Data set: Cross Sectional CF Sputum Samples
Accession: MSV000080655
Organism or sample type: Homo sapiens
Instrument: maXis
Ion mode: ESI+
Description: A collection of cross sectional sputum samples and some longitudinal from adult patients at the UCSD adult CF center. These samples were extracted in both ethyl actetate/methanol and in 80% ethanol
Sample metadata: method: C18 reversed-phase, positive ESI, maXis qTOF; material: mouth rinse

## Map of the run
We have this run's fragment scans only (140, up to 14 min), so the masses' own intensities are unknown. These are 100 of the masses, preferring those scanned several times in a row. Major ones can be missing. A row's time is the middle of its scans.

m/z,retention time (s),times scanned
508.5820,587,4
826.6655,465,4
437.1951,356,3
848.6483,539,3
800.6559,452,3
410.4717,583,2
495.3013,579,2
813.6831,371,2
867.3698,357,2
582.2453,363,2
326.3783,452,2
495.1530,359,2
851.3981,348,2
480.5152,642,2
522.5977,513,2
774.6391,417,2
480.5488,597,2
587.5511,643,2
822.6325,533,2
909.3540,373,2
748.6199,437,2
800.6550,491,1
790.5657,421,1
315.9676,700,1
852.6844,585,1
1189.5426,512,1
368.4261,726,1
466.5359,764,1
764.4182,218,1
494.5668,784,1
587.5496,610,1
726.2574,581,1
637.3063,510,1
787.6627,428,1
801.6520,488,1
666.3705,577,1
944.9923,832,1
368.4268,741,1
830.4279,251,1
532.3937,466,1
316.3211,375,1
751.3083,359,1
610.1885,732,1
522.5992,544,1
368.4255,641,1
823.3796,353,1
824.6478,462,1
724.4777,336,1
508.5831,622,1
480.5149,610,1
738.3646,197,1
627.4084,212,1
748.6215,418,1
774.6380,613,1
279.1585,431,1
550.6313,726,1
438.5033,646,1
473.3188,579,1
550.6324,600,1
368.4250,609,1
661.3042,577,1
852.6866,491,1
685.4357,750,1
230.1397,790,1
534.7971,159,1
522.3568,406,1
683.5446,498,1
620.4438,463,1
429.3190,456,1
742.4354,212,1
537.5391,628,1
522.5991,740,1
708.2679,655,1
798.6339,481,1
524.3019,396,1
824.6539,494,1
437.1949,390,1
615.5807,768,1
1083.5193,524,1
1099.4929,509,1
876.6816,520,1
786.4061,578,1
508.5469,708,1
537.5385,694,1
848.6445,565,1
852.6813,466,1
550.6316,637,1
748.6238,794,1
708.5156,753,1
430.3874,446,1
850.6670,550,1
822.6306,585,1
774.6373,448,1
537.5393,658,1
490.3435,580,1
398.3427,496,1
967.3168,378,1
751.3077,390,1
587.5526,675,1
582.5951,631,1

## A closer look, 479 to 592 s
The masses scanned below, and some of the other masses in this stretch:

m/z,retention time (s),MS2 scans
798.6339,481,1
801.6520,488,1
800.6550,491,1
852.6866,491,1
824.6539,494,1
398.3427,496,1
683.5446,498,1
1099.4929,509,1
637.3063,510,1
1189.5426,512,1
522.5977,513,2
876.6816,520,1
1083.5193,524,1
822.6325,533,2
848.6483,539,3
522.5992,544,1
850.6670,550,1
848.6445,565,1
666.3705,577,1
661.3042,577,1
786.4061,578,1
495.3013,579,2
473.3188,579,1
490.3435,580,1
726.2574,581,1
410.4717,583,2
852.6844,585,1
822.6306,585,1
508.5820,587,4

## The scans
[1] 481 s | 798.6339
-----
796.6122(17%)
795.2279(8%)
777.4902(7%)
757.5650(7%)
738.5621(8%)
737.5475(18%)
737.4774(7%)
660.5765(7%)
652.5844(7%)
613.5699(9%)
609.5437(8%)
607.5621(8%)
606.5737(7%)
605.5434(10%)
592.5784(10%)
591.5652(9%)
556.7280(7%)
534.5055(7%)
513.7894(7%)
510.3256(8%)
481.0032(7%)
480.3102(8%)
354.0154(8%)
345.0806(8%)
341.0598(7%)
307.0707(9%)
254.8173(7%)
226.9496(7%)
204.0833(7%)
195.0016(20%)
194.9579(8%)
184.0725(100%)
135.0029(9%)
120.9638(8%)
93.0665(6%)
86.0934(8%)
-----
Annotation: Tentatively the lipid PC O-38:3 (C46H88NO7P, [M+H]+). Confidence 0.57.
Fragment ions: m/z 184.0725 C5H15NO4P+; m/z 480.3102 C23H47NO7P+; m/z 607.5621 C39H75O4+ (loss of C7H14NO3P)

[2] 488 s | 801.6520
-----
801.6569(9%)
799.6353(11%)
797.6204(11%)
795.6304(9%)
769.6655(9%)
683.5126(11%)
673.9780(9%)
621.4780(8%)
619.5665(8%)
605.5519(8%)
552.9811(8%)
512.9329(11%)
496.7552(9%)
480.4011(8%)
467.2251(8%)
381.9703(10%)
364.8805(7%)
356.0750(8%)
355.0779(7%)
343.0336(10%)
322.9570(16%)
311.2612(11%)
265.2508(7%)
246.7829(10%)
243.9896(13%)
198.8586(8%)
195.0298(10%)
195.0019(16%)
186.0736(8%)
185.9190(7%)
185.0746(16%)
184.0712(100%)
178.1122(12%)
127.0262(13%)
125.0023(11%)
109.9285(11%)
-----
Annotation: Best ion formula, uncertain: C46H91NO7P+. What was isolated is the M+1 isotope of that ion.

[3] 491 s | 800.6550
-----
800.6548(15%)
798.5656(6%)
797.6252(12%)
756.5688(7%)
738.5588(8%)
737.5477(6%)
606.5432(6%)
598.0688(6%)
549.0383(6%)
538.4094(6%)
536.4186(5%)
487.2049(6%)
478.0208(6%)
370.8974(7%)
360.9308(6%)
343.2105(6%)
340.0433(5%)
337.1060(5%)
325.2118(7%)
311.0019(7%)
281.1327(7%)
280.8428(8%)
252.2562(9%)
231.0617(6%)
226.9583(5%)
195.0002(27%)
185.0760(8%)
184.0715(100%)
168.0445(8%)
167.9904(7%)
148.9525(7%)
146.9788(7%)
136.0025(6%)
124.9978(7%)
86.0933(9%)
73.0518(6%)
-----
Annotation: Best ion formula, uncertain: C46H91NO7P+.

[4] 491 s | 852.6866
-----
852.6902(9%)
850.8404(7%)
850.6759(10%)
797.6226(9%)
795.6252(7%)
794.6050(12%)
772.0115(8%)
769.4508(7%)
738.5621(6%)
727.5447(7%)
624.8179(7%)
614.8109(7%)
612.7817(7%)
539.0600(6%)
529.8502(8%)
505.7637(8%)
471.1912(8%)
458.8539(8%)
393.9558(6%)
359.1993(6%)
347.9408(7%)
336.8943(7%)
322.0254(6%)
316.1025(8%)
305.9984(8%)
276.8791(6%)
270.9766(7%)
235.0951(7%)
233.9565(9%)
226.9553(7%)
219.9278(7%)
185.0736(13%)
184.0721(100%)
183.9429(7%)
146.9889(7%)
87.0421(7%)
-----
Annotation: Level 3: PC O-42:4 | C50H94NO7P | [M+H]+.
Fragment ions: m/z 184.0721 C5H15NO4P+; m/z 235.0951 C13H15O4+; m/z 794.6050 C46H85NO7P+ (loss of C4H10); m/z 795.6252 C47H88O7P+ (loss of C3H7N); m/z 852.6902 C50H95NO7P+ precursor

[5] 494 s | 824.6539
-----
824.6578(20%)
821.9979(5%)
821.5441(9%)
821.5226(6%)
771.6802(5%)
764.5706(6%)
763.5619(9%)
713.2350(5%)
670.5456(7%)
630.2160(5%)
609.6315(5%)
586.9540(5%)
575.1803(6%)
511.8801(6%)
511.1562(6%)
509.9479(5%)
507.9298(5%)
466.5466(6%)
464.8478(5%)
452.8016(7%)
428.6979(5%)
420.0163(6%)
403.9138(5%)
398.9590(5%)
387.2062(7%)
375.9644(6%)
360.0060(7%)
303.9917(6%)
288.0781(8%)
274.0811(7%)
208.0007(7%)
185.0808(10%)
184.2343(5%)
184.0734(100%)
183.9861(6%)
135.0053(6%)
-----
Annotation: ether phosphatidylcholine; PC O-40:4; C48H90NO7P; [M+H]+.
Fragment ions: m/z 184.0734 C5H15NO4P+; m/z 185.0808 C9H13O4+; m/z 208.0007 C5H7NO6P+; m/z 288.0781 C15H15NO3P+; m/z 387.2062 C23H32O3P+; m/z 609.6315 C44H81+; m/z 824.6578 C48H91NO7P+ precursor

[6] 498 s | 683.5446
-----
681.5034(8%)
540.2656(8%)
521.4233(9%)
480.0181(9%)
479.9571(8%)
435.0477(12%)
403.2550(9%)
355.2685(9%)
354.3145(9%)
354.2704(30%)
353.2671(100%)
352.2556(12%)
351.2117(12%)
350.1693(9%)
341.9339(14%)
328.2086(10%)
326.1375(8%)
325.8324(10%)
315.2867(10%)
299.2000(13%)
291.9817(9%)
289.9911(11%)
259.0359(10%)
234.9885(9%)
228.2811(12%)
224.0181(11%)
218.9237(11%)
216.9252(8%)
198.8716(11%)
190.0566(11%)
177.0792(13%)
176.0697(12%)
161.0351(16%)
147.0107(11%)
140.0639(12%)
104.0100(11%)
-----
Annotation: Best ion formula, uncertain: C38H76NaO8+. A better scan would help confirm this. Much of the strong signal is not assigned to this ion.

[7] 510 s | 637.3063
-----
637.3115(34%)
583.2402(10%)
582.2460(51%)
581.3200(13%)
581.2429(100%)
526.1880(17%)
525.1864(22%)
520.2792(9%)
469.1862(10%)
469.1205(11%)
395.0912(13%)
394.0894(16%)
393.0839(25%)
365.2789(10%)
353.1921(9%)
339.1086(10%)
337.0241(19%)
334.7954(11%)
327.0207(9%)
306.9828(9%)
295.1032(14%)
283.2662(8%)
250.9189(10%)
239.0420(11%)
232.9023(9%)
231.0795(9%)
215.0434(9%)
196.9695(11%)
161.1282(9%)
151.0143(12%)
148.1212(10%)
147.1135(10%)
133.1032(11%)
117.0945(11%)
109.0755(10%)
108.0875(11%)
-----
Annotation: Mass differences fit C4H8 to 581.2429. Fragments with one fitting formula: 109.0755 C6H9N2+. No confident formula. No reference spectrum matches.

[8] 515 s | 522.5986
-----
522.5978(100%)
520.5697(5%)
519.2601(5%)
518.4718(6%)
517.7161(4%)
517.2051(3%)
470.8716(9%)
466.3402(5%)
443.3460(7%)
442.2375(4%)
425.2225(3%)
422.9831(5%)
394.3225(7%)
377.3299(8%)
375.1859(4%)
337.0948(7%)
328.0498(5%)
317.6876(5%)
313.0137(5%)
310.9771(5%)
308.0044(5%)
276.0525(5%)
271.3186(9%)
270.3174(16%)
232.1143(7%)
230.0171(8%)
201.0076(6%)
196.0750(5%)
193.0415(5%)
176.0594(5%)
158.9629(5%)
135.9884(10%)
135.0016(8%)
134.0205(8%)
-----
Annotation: Best ion formula, uncertain: C36H76N+. A better scan would help confirm this.

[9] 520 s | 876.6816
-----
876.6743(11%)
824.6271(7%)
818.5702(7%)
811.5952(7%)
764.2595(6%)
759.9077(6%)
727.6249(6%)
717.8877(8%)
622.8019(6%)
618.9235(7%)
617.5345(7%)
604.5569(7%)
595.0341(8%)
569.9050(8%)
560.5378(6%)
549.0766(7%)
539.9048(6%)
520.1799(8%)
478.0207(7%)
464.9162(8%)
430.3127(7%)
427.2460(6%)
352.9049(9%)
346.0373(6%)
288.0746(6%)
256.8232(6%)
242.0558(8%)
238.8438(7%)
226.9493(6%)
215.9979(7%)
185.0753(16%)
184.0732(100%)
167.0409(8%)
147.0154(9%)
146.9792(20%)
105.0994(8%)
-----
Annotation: Probably PC O-44:6, C52H94NO7P, as [M+H]+. Confidence 0.74.
Fragment ions: m/z 184.0732 C5H15NO4P+; m/z 430.3127 C30H40NO+; m/z 560.5378 C37H70NO2+; m/z 824.6271 C51H87NO5P+; m/z 876.6743 C52H95NO7P+ precursor

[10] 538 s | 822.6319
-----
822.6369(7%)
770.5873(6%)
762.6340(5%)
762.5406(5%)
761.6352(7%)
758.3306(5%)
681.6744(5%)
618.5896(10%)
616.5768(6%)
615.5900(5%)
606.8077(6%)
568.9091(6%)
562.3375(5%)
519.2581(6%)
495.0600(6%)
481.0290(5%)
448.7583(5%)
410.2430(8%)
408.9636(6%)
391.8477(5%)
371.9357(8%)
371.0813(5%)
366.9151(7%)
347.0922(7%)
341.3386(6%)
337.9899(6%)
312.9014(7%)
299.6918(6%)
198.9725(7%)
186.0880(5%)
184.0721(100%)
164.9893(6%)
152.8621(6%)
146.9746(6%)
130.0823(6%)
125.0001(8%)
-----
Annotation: [M+H]+ of PC O-40:5, C48H88NO7P (rule-based lipid annotation).
Fragment ions: m/z 125.0001 C2H6O4P+; m/z 184.0721 C5H15NO4P+; m/z 186.0880 C5H17NO4P+; m/z 616.5768 C37H79NO3P+; m/z 770.5873 C47H81NO5P+; m/z 822.6369 C48H89NO7P+ precursor

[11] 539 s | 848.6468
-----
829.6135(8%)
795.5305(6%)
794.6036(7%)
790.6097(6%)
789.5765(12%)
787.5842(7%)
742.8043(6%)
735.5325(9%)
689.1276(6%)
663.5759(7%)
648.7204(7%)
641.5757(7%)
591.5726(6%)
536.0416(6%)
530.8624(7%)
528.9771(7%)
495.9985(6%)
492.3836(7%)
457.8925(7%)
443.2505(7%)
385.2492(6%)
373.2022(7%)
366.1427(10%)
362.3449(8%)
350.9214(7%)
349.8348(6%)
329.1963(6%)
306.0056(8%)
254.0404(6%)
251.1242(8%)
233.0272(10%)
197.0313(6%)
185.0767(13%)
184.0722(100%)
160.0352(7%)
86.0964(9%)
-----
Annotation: Tentatively the lipid PC O-42:6 (C50H90NO7P, [M+H]+). A better scan would help confirm this. Confidence 0.69.
Fragment ions: m/z 86.0964 C5H12N+; m/z 184.0722 C5H15NO4P+; m/z 385.2492 C21H38O4P+; m/z 492.3836 C26H55NO5P+; m/z 591.5726 C39H75O3+; m/z 735.5325 C43H76O7P+ (loss of C7H15N); m/z 789.5765 C47H82O7P+ (loss of C3H9N); m/z 790.6097 C47H85NO6P+ (loss of C3H6O); m/z 794.6036 C46H85NO7P+ (loss of C4H6)

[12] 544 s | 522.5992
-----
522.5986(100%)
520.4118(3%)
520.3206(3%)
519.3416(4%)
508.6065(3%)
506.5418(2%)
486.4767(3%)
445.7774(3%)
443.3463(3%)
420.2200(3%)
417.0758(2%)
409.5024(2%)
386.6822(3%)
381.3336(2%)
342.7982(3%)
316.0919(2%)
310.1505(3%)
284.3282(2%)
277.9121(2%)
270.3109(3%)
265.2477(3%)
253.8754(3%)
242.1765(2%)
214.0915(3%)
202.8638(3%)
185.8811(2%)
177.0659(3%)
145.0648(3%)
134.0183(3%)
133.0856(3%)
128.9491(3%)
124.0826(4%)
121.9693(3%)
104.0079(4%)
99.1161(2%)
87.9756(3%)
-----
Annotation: Best ion formula, uncertain: C36H76N+. A better scan would help confirm this.

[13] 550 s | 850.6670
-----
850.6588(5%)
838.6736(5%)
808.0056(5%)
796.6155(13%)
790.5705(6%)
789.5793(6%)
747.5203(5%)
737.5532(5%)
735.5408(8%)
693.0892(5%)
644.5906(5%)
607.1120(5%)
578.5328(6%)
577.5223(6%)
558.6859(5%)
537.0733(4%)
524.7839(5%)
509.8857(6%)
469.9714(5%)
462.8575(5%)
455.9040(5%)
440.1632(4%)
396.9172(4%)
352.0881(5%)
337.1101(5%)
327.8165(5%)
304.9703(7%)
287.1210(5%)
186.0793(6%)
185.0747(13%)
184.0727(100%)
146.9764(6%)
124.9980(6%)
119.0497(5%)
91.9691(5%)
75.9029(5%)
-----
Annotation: Probably PC O-42:5, C50H92NO7P, as [M+H]+. Confidence 0.88.
Fragment ions: m/z 119.0497 C8H7O+; m/z 184.0727 C5H15NO4P+; m/z 578.5328 C40H68NO+; m/z 850.6588 C50H93NO7P+ precursor

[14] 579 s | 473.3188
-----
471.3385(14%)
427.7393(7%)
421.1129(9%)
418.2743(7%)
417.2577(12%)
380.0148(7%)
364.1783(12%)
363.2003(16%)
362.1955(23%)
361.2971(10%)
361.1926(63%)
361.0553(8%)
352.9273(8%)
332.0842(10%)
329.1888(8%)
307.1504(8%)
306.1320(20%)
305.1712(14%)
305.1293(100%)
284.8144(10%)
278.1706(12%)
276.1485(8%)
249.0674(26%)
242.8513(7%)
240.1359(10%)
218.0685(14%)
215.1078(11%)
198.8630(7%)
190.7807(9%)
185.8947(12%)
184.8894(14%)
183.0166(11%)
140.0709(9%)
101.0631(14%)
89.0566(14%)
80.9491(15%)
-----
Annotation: Best ion formula, uncertain: C29H46O3P+. A better scan would help confirm this.

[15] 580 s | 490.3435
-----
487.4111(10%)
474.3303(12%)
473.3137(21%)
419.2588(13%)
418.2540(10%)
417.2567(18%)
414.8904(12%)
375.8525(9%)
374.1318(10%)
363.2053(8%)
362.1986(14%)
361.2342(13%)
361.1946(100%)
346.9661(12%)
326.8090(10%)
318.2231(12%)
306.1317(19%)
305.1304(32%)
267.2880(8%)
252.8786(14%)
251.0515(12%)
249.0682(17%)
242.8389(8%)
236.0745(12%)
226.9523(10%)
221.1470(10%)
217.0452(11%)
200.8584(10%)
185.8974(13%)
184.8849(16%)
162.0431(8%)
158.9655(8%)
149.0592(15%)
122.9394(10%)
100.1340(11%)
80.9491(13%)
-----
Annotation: Best ion formula, uncertain: C31H44N3O2+. A better scan would help confirm this.

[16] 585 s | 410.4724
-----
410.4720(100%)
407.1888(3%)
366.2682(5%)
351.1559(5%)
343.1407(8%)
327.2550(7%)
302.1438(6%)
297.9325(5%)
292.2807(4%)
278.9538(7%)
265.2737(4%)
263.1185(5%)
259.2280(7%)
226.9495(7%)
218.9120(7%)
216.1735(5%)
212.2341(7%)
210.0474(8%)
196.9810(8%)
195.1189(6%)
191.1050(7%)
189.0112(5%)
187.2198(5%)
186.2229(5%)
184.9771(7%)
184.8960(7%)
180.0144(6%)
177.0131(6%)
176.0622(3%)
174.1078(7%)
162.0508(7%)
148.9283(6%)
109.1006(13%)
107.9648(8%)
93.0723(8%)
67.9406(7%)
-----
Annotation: Best ion formula, uncertain: C28H60N+.

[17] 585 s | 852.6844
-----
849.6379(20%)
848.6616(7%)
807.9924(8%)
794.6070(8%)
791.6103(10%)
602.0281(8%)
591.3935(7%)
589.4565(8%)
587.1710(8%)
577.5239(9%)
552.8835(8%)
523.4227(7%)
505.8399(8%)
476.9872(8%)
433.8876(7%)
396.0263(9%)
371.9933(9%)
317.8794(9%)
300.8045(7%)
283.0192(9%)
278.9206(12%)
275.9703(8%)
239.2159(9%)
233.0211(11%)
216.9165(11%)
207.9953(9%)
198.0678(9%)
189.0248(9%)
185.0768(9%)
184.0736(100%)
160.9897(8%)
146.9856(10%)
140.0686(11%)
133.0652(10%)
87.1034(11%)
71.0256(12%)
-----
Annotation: Tentatively the lipid PC O-42:4 (C50H94NO7P, [M+H]+). Confidence 0.57.
Fragment ions: m/z 133.0652 C9H9O+; m/z 184.0736 C5H15NO4P+; m/z 233.0211 C8H10O6P+; m/z 589.4565 C33H66O6P+; m/z 794.6070 C46H85NO7P+ (loss of C4H10)

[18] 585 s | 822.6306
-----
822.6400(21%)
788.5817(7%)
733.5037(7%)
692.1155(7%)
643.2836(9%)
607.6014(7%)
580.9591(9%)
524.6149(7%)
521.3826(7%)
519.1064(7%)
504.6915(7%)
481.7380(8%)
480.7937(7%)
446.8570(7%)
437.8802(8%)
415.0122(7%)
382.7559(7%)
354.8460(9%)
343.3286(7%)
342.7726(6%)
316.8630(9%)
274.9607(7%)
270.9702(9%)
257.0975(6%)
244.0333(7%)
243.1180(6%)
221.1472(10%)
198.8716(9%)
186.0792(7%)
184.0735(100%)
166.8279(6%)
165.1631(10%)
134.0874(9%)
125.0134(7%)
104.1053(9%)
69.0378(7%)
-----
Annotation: Tentatively the lipid PC O-40:5 (C48H88NO7P, [M+H]+). A better scan would help confirm this. Confidence 0.69.
Fragment ions: m/z 165.1631 C12H21+; m/z 184.0735 C5H15NO4P+; m/z 243.1180 C19H15+; m/z 257.0975 C19H13O+; m/z 607.6014 C40H79O3+; m/z 822.6400 C48H89NO7P+ precursor

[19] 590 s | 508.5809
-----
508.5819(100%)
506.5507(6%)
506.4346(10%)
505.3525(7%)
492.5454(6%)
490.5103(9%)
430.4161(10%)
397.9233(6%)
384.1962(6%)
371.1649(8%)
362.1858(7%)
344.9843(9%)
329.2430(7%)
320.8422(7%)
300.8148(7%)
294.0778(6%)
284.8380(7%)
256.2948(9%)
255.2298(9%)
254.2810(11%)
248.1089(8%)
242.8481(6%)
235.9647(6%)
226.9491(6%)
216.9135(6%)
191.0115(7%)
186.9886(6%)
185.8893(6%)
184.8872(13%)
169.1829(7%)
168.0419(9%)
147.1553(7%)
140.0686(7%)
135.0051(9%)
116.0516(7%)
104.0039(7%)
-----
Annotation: Best ion formula, uncertain: C35H74N+.

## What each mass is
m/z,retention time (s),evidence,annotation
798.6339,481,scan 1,"tentatively PC O-38:3, C46H88NO7P [M+H]+"
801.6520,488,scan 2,perhaps an isotope peak of C46H91NO7P+
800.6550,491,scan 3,tentatively C46H91NO7P+
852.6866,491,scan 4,"PC O-42:4, C50H94NO7P [M+H]+"
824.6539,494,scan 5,"PC O-40:4, C48H90NO7P [M+H]+"
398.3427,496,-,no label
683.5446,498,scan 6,tentatively C38H76NaO8+ (the spectrum may be mixed)
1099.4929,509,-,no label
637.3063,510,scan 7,no label
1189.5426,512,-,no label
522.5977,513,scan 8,tentatively C36H76N+
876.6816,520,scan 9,"likely PC O-44:6, C52H94NO7P [M+H]+"
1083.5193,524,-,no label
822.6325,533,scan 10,"PC O-40:5, C48H88NO7P [M+H]+"
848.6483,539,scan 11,"tentatively PC O-42:6, C50H90NO7P [M+H]+"
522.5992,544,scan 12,tentatively C36H76N+
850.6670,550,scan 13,"likely PC O-42:5, C50H92NO7P [M+H]+"
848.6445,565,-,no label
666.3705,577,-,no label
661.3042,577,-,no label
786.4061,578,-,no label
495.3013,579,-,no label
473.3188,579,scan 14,tentatively C29H46O3P+
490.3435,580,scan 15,tentatively C31H44N3O2+
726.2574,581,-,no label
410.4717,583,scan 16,tentatively C28H60N+
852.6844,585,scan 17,"tentatively PC O-42:4, C50H94NO7P [M+H]+"
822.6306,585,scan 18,"tentatively PC O-40:5, C48H88NO7P [M+H]+"
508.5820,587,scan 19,tentatively C35H74N+